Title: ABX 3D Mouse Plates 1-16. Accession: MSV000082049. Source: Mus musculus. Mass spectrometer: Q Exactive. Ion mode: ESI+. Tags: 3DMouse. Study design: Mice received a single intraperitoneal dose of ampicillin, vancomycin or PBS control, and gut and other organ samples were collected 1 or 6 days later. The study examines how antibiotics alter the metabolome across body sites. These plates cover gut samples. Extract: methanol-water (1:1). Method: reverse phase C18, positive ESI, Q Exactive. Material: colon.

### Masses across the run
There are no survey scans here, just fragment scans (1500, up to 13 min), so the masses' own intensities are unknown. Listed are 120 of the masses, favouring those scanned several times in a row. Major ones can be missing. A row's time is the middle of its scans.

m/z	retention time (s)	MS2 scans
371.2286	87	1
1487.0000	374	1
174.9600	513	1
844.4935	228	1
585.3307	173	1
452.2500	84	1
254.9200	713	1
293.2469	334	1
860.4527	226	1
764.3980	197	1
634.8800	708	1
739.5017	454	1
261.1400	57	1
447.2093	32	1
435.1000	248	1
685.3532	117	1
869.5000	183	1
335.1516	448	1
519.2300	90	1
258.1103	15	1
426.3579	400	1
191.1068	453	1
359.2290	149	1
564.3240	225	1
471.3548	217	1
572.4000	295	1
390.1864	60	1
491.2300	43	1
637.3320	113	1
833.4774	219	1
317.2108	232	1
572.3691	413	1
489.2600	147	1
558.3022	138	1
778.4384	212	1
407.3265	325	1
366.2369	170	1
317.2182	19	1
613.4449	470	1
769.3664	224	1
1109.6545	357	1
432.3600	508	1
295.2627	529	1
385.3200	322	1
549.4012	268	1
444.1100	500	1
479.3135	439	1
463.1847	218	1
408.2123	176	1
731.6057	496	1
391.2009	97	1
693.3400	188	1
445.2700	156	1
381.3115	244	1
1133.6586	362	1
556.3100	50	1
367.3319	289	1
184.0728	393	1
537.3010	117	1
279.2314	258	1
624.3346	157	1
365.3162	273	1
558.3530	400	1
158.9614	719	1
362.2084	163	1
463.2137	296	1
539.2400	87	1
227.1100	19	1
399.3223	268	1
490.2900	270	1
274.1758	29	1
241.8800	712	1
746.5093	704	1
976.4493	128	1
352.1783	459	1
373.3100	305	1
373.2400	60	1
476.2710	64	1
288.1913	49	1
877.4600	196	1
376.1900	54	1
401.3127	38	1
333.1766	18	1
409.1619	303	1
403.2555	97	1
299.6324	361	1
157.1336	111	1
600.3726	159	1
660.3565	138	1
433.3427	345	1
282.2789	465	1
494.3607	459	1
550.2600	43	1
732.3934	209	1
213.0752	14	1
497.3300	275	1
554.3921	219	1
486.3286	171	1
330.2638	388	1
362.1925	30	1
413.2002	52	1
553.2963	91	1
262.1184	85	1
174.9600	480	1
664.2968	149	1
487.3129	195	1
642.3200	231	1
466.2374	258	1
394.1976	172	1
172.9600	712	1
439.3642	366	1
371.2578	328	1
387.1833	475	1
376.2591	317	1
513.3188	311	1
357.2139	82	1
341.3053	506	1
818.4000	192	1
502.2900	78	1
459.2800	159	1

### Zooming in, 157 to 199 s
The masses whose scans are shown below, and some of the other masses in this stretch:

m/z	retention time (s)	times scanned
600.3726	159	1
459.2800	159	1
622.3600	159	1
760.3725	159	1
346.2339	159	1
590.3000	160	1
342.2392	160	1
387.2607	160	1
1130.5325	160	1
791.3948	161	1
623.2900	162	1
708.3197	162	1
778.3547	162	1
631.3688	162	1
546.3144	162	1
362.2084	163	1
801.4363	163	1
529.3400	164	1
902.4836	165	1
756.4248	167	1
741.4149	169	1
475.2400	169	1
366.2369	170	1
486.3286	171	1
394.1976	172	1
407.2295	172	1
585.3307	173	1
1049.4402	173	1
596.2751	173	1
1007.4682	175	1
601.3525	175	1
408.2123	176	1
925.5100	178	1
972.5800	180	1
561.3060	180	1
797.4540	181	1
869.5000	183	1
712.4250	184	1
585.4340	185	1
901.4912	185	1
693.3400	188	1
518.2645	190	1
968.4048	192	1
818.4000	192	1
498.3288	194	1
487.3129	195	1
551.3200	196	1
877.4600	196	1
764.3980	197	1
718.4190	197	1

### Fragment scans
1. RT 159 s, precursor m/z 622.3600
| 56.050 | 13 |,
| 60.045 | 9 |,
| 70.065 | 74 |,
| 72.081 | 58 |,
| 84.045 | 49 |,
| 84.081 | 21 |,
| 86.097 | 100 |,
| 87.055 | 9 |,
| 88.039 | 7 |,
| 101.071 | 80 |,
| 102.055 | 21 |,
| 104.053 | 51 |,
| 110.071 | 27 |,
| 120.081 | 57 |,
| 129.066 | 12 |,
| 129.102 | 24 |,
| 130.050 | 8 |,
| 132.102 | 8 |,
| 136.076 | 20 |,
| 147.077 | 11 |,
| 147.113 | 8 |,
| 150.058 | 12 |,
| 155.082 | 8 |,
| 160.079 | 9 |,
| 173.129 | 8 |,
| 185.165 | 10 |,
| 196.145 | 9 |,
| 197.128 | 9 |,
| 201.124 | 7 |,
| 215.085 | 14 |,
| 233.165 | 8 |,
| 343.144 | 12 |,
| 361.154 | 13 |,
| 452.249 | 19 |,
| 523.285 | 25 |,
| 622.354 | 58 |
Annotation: Low-mass fragments fit 173.129 C8H17N2O2+, 155.082 C7H11N2O2+, 147.113 C6H15N2O2+, 147.077 C5H11N2O3+, 136.076 C8H10NO+, 132.102 C6H14NO2+, 130.050 C5H8NO3+, 129.066 C5H9N2O2+, 120.081 C8H10N+, 110.071 C5H8N3+, 102.055 C4H8NO2+, 101.071 C4H9N2O+, 88.039 C3H6NO2+, 87.055 C3H7N2O+, 86.097 C5H12N+, 84.081 C5H10N+, 84.045 C4H6NO+, 72.081 C4H10N+, 70.065 C4H8N+, 60.045 C2H6NO+, 56.050 C3H6N+. Possible markers: 136.076 (tyrosine immonium), 120.081 (phenylalanine immonium), 110.071 (histidine immonium).

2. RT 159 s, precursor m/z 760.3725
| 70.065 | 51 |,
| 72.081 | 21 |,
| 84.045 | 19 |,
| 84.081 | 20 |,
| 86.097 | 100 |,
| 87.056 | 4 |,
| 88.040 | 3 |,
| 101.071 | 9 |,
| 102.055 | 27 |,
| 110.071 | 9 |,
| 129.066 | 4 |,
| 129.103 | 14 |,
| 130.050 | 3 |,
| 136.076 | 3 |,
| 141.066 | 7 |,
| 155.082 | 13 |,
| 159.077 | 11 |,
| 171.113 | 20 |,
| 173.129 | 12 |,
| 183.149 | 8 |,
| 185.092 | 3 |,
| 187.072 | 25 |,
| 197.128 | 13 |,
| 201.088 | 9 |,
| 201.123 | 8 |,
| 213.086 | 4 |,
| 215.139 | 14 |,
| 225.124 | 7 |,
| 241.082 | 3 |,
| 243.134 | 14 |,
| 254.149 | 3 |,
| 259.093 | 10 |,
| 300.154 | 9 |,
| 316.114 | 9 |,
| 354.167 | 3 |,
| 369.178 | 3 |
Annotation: The ion is C32H54N7O14+.
Annotated peaks: 70.065 C4H8N+; 72.081 C4H10N+; 84.045 C4H6NO+; 84.081 C5H10N+; 86.097 C5H12N+; 101.071 C4H9N2O+; 102.055 C4H8NO2+; 110.071 C5H8N3+; 141.066 C6H9N2O2+; 155.082 C7H11N2O2+; 159.077 C6H11N2O3+; 171.113 C8H15N2O2+; 173.129 C8H17N2O2+; 183.149 C10H19N2O+; 187.072 C7H11N2O4+; 197.128 C10H17N2O2+; 201.123 C9H17N2O3+; 215.139 C10H19N2O3+; 225.124 C11H17N2O3+; 243.134 C11H19N2O4+

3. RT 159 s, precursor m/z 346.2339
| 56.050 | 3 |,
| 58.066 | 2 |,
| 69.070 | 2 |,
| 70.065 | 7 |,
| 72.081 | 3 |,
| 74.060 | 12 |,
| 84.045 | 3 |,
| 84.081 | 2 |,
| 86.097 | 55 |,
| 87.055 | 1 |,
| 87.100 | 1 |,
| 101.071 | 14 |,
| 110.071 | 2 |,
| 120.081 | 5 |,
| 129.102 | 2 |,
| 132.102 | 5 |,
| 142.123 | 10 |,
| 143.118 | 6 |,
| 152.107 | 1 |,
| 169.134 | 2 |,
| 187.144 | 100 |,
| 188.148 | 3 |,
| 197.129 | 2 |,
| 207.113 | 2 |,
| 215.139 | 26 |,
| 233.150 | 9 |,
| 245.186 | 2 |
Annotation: Likely formula C16H31N3O5 ([M+H]+, ion C16H32N3O5+). Class: Polypeptides.
Chance of each structure for C16H31N3O5 [M+H]+: Thr-Ile-Ile, CCC(C)C(NC(=O)C(NC(=O)C(N)C(C)O)C(C)CC)C(=O)O, p=13%; Thr-Ile-Leu, CCC(C)C(NC(=O)C(N)C(C)O)C(=O)NC(CC(C)C)C(=O)O, p=7%; Thr-Leu-Ile, CCC(C)C(NC(=O)C(CC(C)C)NC(=O)C(N)C(C)O)C(=O)O, p=5%; none of these, p=75%
Annotated peaks: 70.065 C4H8N+; 74.060 C3H8NO+; 86.097 C5H12N+; 101.071 C4H9N2O+; 120.081 C8H10N+; 132.102 C6H14NO2+; 142.123 C8H16NO+; 143.118 C7H15N2O+; 187.144 C9H19N2O2+ (loss of C7H13NO3); 215.139 C10H19N2O3+ (loss of C6H13NO2); 233.150 C10H21N2O4+ (loss of C6H11NO)

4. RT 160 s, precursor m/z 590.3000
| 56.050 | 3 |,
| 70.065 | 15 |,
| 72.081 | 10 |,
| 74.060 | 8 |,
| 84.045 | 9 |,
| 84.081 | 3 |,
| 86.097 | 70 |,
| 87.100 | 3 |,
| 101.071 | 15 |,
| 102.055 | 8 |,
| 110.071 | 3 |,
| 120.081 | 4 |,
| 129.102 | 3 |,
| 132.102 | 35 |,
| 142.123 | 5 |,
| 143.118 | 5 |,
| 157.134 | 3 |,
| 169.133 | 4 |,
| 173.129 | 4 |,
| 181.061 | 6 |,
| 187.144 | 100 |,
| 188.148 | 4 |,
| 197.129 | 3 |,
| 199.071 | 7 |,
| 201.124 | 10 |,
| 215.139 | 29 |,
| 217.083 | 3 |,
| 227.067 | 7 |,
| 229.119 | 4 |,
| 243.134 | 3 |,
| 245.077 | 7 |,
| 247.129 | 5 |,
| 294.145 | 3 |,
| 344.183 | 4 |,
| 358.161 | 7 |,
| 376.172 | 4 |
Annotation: Best ion formula, uncertain: C29H44N5O6S+. This spectrum alone may not be enough to confirm it.
Annotated peaks: 70.065 C4H8N+; 72.081 C4H10N+; 74.060 C3H8NO+; 84.045 C4H6NO+; 86.097 C5H12N+; 101.071 C4H9N2O+; 102.055 C4H8NO2+; 132.102 C6H14NO2+; 142.123 C8H16NO+; 143.118 C7H15N2O+; 181.061 C8H9N2O3+; 187.144 C9H19N2O2+; 199.071 C8H11N2O4+; 201.124 C9H17N2O3+; 215.139 C10H19N2O3+; 227.067 C9H11N2O5+; 245.077 C9H13N2O6+; 247.129 C10H19N2O5+

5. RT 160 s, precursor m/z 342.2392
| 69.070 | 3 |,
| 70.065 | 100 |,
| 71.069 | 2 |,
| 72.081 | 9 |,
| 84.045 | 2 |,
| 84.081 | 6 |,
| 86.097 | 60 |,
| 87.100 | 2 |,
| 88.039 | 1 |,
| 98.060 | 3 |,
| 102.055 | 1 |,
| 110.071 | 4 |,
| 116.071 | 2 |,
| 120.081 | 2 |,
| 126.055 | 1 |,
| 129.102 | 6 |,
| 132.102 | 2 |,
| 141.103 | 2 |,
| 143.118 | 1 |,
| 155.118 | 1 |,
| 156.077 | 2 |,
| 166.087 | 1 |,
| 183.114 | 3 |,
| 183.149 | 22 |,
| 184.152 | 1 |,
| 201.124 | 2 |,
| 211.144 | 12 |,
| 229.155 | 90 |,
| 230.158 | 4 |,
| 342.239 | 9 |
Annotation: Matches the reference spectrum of diprotin A. Formula C17H31N3O4, ion [M+H]+, structure C(N)(C(=O)N1CCCC1C(=O)NC(C(=O)O)C(C)CC)C(C)CC. A positional isomer or stereoisomer could give the same spectrum.
Annotated peaks: 70.065 C4H8N+; 72.081 C4H10N+; 84.045 C4H6NO+; 84.081 C5H10N+; 86.097 C5H12N+; 98.060 C5H8NO+; 116.071 C5H10NO2+; 126.055 C6H8NO2+; 132.102 C6H14NO2+; 183.149 C10H19N2O+ (loss of C7H13NO3); 211.144 C11H19N2O2+ (loss of C6H13NO2); 229.155 C11H21N2O3+ (loss of C6H11NO); 342.239 precursor

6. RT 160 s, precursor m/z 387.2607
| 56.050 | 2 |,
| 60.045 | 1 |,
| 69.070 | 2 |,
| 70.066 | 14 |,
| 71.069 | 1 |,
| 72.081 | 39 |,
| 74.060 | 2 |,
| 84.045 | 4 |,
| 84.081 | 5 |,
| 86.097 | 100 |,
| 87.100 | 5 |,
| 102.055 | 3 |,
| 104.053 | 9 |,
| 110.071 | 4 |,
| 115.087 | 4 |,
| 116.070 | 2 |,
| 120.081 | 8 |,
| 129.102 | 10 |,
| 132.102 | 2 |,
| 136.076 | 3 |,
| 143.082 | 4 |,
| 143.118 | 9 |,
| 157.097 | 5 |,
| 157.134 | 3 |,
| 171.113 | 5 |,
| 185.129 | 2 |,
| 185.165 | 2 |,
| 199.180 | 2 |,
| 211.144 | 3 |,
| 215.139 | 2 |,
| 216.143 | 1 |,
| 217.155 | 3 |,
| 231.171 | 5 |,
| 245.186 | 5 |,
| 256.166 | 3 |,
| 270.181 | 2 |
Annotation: Likely formula C18H34N4O5 ([M+H]+, ion C18H35N4O5+). Class: Polypeptides.
Annotated peaks: 70.066 C4H8N+; 72.081 C4H10N+; 84.081 C5H10N+; 86.097 C5H12N+; 110.071 C5H8N3+; 120.081 C8H10N+; 143.118 C7H15N2O+; 157.097 C7H13N2O2+; 171.113 C8H15N2O2+; 231.171 C11H23N2O3+ (loss of C7H12N2O2); 245.186 C12H25N2O3+ (loss of C6H10N2O2)

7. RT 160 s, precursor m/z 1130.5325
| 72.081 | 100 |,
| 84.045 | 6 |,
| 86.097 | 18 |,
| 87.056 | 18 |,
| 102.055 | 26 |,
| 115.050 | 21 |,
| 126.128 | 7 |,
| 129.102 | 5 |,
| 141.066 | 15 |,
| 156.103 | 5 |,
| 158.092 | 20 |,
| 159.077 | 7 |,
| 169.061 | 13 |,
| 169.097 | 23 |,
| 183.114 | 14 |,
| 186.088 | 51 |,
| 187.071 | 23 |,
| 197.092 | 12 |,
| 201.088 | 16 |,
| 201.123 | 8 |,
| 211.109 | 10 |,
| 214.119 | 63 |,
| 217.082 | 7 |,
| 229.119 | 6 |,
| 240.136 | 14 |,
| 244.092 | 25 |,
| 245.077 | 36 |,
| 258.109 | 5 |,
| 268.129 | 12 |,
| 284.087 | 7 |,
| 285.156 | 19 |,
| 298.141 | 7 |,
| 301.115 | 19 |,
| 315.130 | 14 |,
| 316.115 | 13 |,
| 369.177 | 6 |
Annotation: Low-mass fragments fit 169.061 C7H9N2O3+, 159.077 C6H11N2O3+, 158.092 C6H12N3O2+, 156.103 C8H14NO2+, 141.066 C6H9N2O2+, 126.128 C8H16N+, 115.050 C4H7N2O2+, 102.055 C4H8NO2+, 87.056 C3H7N2O+, 86.097 C5H12N+, 84.045 C4H6NO+, 72.081 C4H10N+. Possible markers: 86.097 (leucine or isoleucine immonium).

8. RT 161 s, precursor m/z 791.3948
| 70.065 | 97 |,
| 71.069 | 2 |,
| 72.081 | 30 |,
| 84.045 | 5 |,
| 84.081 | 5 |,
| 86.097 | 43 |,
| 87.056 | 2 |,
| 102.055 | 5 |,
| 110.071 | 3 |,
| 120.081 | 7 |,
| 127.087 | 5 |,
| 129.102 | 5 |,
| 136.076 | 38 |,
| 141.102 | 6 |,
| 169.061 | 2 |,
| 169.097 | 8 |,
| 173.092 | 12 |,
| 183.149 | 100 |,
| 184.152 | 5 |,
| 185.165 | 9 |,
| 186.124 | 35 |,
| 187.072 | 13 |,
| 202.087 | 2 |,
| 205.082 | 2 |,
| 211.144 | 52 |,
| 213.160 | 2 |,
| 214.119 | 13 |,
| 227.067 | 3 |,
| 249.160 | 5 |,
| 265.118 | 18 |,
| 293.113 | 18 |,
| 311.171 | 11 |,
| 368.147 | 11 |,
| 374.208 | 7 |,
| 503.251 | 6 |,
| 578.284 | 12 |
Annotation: Likely formula C36H54N8O12 ([M+H]+, ion C36H55N8O12+). Class: Polypeptides.
Annotated peaks: 70.065 C4H8N+; 72.081 C4H10N+; 84.045 C4H6NO+; 84.081 C5H10N+; 86.097 C5H12N+; 102.055 C4H8NO2+; 120.081 C8H10N+; 127.087 C6H11N2O+; 136.076 C8H10NO+; 141.102 C7H13N2O+; 169.097 C8H13N2O2+; 173.092 C7H13N2O3+; 183.149 C10H19N2O+; 185.165 C10H21N2O+; 186.124 C8H16N3O2+; 187.072 C7H11N2O4+; 211.144 C11H19N2O2+; 214.119 C9H16N3O3+; 249.160 C14H21N2O2+; 265.118 C13H17N2O4+; 293.113 C14H17N2O5+

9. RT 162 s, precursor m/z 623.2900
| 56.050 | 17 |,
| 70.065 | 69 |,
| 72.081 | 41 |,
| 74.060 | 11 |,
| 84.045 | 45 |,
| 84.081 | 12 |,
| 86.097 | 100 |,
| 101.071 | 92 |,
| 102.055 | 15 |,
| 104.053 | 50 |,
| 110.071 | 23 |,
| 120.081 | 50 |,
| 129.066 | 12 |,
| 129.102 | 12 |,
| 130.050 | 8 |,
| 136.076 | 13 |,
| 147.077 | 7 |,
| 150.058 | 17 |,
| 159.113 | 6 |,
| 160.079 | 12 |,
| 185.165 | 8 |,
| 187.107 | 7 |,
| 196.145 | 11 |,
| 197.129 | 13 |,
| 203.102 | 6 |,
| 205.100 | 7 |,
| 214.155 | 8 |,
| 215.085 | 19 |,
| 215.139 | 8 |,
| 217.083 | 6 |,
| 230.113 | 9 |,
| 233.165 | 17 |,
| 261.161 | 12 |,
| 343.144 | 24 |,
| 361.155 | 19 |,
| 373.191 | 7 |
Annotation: Likely formula C25H46N6O8S2 ([M+H]+, ion C25H47N6O8S2+).
Chance of each structure for C25H46N6O8S2 [M+H]+: CSCCC(N)C(=O)NC(C(=O)NC(CCC(N)=O)C(=O)NC(CC(C)C)C(=O)NC(CCSC)C(=O)O)C(C)O (in silico), p=7%; CCC(C)C(NC(=O)C(CCC(N)=O)NC(=O)C(NC(=O)C(N)CCSC)C(C)O)C(=O)NC(CCSC)C(=O)O (in silico), p=5%; none of these, p=88%
Annotated peaks: 56.050 C3H6N+; 70.065 C4H8N+; 72.081 C4H10N+; 74.060 C3H8NO+; 84.045 C4H6NO+; 84.081 C5H10N+; 86.097 C5H12N+; 101.071 C4H9N2O+; 102.055 C4H8NO2+; 104.053 C4H10NS+; 110.071 C5H8N3+; 120.081 C8H10N+; 129.066 C5H9N2O2+; 130.050 C5H8NO3+; 136.076 C8H10NO+; 147.077 C5H11N2O3+; 150.058 C5H12NO2S+; 159.113 C7H15N2O2+; 160.079 C7H14NOS+; 185.165 C10H21N2O+; 187.107 C8H15N2O3+; 196.145 C10H18N3O+; 197.129 C10H17N2O2+; 203.102 C8H15N2O4+; 205.100 C8H17N2O2S+; 214.155 C10H20N3O2+; 215.139 C10H19N2O3+; 230.113 C9H16N3O4+; 233.165 C14H21N2O+; 261.161 C15H21N2O2+; 361.155 C14H25N4O5S+

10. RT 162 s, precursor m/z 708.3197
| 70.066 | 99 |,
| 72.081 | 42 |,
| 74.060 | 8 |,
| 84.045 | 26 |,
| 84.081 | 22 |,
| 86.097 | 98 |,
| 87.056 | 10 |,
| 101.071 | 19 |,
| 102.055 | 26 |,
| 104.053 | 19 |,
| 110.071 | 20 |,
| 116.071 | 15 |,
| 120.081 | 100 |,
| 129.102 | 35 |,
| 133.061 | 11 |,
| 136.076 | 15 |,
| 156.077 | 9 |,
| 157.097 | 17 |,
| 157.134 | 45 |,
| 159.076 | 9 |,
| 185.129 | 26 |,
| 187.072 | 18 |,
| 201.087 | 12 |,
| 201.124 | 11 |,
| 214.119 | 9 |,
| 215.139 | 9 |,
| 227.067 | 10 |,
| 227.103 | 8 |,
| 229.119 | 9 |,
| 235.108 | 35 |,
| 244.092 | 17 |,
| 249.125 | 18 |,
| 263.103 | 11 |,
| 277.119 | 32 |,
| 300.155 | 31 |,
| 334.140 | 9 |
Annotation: Likely formula C31H45N7O12 ([M+H]+, ion C31H46N7O12+).
Annotated peaks: 70.066 C4H8N+; 72.081 C4H10N+; 74.060 C3H8NO+; 84.045 C4H6NO+; 84.081 C5H10N+; 86.097 C5H12N+; 87.056 C3H7N2O+; 101.071 C4H9N2O+; 102.055 C4H8NO2+; 110.071 C5H8N3+; 116.071 C5H10NO2+; 120.081 C8H10N+; 133.061 C4H9N2O3+; 136.076 C8H10NO+; 156.077 C6H10N3O2+; 157.097 C7H13N2O2+; 157.134 C8H17N2O+; 159.076 C6H11N2O3+; 185.129 C9H17N2O2+; 187.072 C7H11N2O4+; 201.087 C8H13N2O4+; 201.124 C9H17N2O3+; 214.119 C9H16N3O3+; 215.139 C10H19N2O3+; 227.103 C10H15N2O4+; 229.119 C10H17N2O4+; 235.108 C12H15N2O3+; 249.125 C13H17N2O3+; 300.155 C13H22N3O5+

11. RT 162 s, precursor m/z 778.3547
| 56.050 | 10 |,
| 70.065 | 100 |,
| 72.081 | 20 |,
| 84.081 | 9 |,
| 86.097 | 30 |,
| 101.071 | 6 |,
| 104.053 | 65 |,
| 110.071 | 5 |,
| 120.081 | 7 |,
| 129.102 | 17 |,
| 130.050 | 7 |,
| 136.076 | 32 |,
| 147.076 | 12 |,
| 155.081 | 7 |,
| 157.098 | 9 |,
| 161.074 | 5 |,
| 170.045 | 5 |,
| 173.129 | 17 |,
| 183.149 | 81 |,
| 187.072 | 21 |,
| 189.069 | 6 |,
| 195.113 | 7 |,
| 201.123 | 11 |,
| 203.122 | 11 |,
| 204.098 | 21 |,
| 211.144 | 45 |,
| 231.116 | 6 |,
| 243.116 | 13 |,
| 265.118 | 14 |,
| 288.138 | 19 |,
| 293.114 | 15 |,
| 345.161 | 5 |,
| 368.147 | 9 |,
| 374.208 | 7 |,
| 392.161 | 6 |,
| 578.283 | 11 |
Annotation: Low-mass fragments fit 173.129 C8H17N2O2+, 147.076 C5H11N2O3+, 136.076 C8H10NO+, 130.050 C5H8NO3+, 120.081 C8H10N+, 110.071 C5H8N3+, 101.071 C4H9N2O+, 86.097 C5H12N+, 84.081 C5H10N+, 72.081 C4H10N+, 70.065 C4H8N+, 56.050 C3H6N+. Possible markers: 136.076 (tyrosine immonium), 86.097 (leucine or isoleucine immonium), 70.065 (proline immonium).

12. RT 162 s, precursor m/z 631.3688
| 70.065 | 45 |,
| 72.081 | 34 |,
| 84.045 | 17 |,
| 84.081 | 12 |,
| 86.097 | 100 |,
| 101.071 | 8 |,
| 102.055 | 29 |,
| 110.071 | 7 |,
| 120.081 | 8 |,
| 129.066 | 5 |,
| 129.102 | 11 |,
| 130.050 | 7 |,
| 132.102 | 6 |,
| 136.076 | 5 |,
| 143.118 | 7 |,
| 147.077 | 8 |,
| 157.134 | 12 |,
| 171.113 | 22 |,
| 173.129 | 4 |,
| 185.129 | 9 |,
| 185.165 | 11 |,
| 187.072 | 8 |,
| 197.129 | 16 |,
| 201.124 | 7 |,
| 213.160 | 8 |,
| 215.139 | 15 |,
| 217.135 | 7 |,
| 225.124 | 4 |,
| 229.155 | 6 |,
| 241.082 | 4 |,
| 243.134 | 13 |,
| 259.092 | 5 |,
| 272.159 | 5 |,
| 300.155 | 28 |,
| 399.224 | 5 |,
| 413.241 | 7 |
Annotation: Low-mass fragments fit 171.113 C8H15N2O2+, 157.134 C8H17N2O+, 147.077 C5H11N2O3+, 143.118 C7H15N2O+, 136.076 C8H10NO+, 132.102 C6H14NO2+, 130.050 C5H8NO3+, 120.081 C8H10N+, 110.071 C5H8N3+, 102.055 C4H8NO2+, 101.071 C4H9N2O+, 86.097 C5H12N+, 84.081 C5H10N+, 84.045 C4H6NO+, 72.081 C4H10N+, 70.065 C4H8N+. Possible markers: 86.097 (leucine or isoleucine immonium), 84.045 (glutamate or glutamine fragment), 70.065 (proline immonium).

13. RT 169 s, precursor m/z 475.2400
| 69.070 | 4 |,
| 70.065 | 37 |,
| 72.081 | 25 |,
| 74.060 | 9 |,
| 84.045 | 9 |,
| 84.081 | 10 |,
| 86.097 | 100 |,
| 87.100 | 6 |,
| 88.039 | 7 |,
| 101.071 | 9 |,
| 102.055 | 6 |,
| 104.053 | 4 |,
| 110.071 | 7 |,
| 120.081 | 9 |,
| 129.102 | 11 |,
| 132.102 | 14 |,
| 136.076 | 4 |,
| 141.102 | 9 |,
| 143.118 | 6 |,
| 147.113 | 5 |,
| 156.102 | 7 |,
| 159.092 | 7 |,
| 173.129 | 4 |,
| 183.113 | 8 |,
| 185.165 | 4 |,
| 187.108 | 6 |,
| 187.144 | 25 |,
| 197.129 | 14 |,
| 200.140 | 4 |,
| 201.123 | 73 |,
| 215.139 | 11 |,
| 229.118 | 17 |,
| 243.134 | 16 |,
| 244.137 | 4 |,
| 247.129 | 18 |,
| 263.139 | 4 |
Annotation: Likely formula C20H34N4O9 ([M+H]+, ion C20H35N4O9+). Class: Polypeptides.
Annotated peaks: 70.065 C4H8N+; 72.081 C4H10N+; 74.060 C3H8NO+; 84.045 C4H6NO+; 84.081 C5H10N+; 86.097 C5H12N+; 88.039 C3H6NO2+; 101.071 C4H9N2O+; 102.055 C4H8NO2+; 110.071 C5H8N3+; 120.081 C8H10N+; 132.102 C6H14NO2+; 141.102 C7H13N2O+; 143.118 C7H15N2O+; 147.113 C6H15N2O2+; 156.102 C8H14NO2+; 159.092 C10H11N2+; 183.113 C9H15N2O2+; 185.165 C10H21N2O+; 187.108 C8H15N2O3+; 187.144 C9H19N2O2+; 197.129 C10H17N2O2+; 200.140 C9H18N3O2+; 201.123 C9H17N2O3+; 215.139 C10H19N2O3+; 229.118 C10H17N2O4+; 243.134 C11H19N2O4+; 247.129 C10H19N2O5+; 263.139 C14H19N2O3+

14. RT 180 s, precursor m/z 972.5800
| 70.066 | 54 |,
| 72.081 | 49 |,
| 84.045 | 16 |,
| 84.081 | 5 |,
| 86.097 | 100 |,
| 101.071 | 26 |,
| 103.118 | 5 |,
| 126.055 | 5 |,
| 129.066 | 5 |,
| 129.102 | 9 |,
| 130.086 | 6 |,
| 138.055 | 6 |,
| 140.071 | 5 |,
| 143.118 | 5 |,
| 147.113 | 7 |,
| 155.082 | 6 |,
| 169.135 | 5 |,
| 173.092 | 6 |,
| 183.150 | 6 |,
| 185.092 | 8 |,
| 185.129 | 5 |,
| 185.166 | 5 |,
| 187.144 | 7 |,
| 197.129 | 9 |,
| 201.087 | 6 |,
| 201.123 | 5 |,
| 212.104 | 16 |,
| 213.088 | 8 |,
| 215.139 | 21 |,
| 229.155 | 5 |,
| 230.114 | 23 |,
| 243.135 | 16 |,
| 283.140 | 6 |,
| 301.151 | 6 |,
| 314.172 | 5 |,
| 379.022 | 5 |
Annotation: Low-mass fragments fit 173.092 C7H13N2O3+, 155.082 C7H11N2O2+, 147.113 C6H15N2O2+, 140.071 C7H10NO2+, 138.055 C7H8NO2+, 101.071 C4H9N2O+, 86.097 C5H12N+, 84.045 C4H6NO+, 72.081 C4H10N+, 70.066 C4H8N+. Possible markers: 86.097 (leucine or isoleucine immonium), 84.045 (glutamate or glutamine fragment), 70.066 (proline immonium).

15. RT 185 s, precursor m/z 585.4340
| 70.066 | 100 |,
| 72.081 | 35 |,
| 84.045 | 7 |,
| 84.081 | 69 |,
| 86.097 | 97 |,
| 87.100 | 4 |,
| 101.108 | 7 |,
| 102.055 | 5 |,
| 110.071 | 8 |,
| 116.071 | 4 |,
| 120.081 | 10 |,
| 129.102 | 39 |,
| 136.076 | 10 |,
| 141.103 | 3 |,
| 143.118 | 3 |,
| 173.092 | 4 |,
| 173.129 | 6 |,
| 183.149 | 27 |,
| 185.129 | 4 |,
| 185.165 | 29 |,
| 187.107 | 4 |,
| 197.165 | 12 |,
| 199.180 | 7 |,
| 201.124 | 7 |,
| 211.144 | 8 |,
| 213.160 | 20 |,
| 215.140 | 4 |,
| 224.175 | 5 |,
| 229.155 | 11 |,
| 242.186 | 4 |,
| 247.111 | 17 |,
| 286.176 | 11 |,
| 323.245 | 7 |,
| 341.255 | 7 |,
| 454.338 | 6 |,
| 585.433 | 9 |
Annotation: Likely formula C29H56N6O6 ([M+H]+, ion C29H57N6O6+).
Annotated peaks: 70.066 C4H8N+; 72.081 C4H10N+; 84.045 C4H6NO+; 84.081 C5H10N+; 86.097 C5H12N+; 101.108 C5H13N2+; 102.055 C4H8NO2+; 110.071 C5H8N3+; 116.071 C5H10NO2+; 120.081 C8H10N+; 136.076 C8H10NO+; 173.129 C8H17N2O2+; 183.149 C10H19N2O+; 185.165 C10H21N2O+; 187.107 C8H15N2O3+; 197.165 C11H21N2O+; 199.180 C11H23N2O+; 201.124 C9H17N2O3+; 211.144 C11H19N2O2+; 213.160 C11H21N2O2+; 224.175 C12H22N3O+; 229.155 C11H21N2O3+; 247.111 C18H15O+; 286.176 C13H24N3O4+; 323.245 C17H31N4O2+; 341.255 C17H33N4O3+; 454.338 C23H44N5O4+ (loss of C6H13NO2); 585.433 precursor

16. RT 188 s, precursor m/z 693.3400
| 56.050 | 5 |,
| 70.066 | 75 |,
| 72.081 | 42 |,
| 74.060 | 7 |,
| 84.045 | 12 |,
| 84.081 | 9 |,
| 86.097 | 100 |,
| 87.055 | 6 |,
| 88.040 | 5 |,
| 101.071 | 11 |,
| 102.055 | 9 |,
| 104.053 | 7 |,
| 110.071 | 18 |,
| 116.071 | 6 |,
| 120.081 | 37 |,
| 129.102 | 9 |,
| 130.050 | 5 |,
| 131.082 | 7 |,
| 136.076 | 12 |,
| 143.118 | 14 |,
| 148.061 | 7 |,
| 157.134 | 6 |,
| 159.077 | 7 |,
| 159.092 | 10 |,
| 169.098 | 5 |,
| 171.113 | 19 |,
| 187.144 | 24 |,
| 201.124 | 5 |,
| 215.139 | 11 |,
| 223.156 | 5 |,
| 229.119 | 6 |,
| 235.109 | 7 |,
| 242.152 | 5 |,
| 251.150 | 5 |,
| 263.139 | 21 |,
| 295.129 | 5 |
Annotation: Low-mass fragments fit 171.113 C8H15N2O2+, 159.092 C10H11N2+, 157.134 C8H17N2O+, 143.118 C7H15N2O+, 136.076 C8H10NO+, 131.082 C5H11N2O2+, 130.050 C5H8NO3+, 120.081 C8H10N+, 116.071 C5H10NO2+, 110.071 C5H8N3+, 102.055 C4H8NO2+, 101.071 C4H9N2O+, 87.055 C3H7N2O+, 86.097 C5H12N+, 84.081 C5H10N+, 84.045 C4H6NO+, 74.060 C3H8NO+, 72.081 C4H10N+, 70.066 C4H8N+, 56.050 C3H6N+. Possible markers: 120.081 (phenylalanine immonium), 110.071 (histidine immonium), 86.097 (leucine or isoleucine immonium).

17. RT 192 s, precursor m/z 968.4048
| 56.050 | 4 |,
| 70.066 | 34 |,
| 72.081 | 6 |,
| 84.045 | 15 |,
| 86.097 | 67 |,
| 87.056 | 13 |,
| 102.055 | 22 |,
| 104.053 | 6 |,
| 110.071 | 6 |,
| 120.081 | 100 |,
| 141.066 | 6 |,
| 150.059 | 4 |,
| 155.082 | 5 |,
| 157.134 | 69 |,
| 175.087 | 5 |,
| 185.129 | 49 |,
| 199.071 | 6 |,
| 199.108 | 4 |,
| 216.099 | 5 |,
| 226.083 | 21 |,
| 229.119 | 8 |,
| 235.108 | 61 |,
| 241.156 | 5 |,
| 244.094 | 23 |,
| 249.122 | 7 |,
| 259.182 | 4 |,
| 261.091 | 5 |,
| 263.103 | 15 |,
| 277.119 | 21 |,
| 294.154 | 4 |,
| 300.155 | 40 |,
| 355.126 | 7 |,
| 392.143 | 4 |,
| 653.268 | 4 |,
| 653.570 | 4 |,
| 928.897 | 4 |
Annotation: Low-mass fragments fit 157.134 C8H17N2O+, 141.066 C6H9N2O2+, 120.081 C8H10N+, 110.071 C5H8N3+, 102.055 C4H8NO2+, 87.056 C3H7N2O+, 86.097 C5H12N+, 84.045 C4H6NO+, 72.081 C4H10N+, 70.066 C4H8N+. Possible markers: 120.081 (phenylalanine immonium), 86.097 (leucine or isoleucine immonium), 70.066 (proline immonium).

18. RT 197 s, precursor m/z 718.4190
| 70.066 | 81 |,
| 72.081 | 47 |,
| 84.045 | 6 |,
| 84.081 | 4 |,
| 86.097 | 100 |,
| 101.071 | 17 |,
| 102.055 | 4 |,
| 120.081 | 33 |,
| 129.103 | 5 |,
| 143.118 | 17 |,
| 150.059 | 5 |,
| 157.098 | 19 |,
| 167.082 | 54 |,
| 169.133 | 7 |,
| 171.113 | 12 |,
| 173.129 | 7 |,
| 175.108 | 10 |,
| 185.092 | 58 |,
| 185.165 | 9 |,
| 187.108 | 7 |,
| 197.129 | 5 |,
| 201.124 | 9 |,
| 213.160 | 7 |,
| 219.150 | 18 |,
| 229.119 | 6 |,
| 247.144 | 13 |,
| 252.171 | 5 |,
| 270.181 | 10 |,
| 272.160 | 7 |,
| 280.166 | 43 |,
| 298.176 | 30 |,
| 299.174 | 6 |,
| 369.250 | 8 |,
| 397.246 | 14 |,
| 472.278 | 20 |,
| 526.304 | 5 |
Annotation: The ion is C30H65NNaO16+. This ion alone may not settle the call.
Annotated peaks: 70.066 C4H8N+; 72.081 C4H10N+; 84.045 C4H6NO+; 84.081 C5H10N+; 86.097 C5H12N+; 102.055 C4H8NO2+; 120.081 C8H10N+; 369.250 C17H37O8+; 472.278 C20H42NO11+

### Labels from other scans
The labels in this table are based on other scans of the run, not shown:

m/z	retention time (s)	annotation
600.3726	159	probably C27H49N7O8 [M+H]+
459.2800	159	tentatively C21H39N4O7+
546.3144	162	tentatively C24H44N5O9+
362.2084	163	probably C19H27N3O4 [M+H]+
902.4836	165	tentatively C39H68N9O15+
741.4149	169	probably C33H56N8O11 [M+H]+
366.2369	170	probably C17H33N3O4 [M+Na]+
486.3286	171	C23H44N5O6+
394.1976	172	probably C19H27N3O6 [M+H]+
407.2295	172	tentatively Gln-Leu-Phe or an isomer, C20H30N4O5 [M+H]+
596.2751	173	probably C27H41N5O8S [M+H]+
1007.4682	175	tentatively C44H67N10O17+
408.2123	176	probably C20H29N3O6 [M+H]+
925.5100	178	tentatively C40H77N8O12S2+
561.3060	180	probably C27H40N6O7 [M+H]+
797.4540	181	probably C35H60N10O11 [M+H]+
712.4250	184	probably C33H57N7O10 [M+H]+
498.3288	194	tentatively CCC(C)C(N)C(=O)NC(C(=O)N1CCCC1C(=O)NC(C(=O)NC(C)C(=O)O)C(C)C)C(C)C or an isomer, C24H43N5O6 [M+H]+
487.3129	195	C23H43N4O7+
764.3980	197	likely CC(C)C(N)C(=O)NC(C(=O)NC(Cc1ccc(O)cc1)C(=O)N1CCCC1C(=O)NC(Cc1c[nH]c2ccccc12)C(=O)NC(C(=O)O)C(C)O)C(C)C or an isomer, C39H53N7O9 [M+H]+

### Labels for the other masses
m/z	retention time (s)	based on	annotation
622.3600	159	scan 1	no label
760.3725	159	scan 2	C32H54N7O14+
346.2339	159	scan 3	probably C16H31N3O5 [M+H]+
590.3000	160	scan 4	tentatively C29H44N5O6S+
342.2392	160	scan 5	putatively diprotin A or an isomer, C17H31N3O4 [M+H]+
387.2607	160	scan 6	probably C18H34N4O5 [M+H]+
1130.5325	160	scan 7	no label
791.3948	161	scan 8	probably C36H54N8O12 [M+H]+
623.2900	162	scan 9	probably C25H46N6O8S2 [M+H]+
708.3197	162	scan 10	probably C31H45N7O12 [M+H]+
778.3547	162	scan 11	no label
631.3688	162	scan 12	no label
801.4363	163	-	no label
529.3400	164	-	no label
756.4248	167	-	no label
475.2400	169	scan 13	probably C20H34N4O9 [M+H]+
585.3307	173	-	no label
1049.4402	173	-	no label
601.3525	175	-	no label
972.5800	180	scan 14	no label
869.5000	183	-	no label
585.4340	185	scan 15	probably C29H56N6O6 [M+H]+
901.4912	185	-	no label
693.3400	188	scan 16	no label
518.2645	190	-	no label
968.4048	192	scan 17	no label
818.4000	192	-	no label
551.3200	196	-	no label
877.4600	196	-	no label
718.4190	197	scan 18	probably C30H65NNaO16+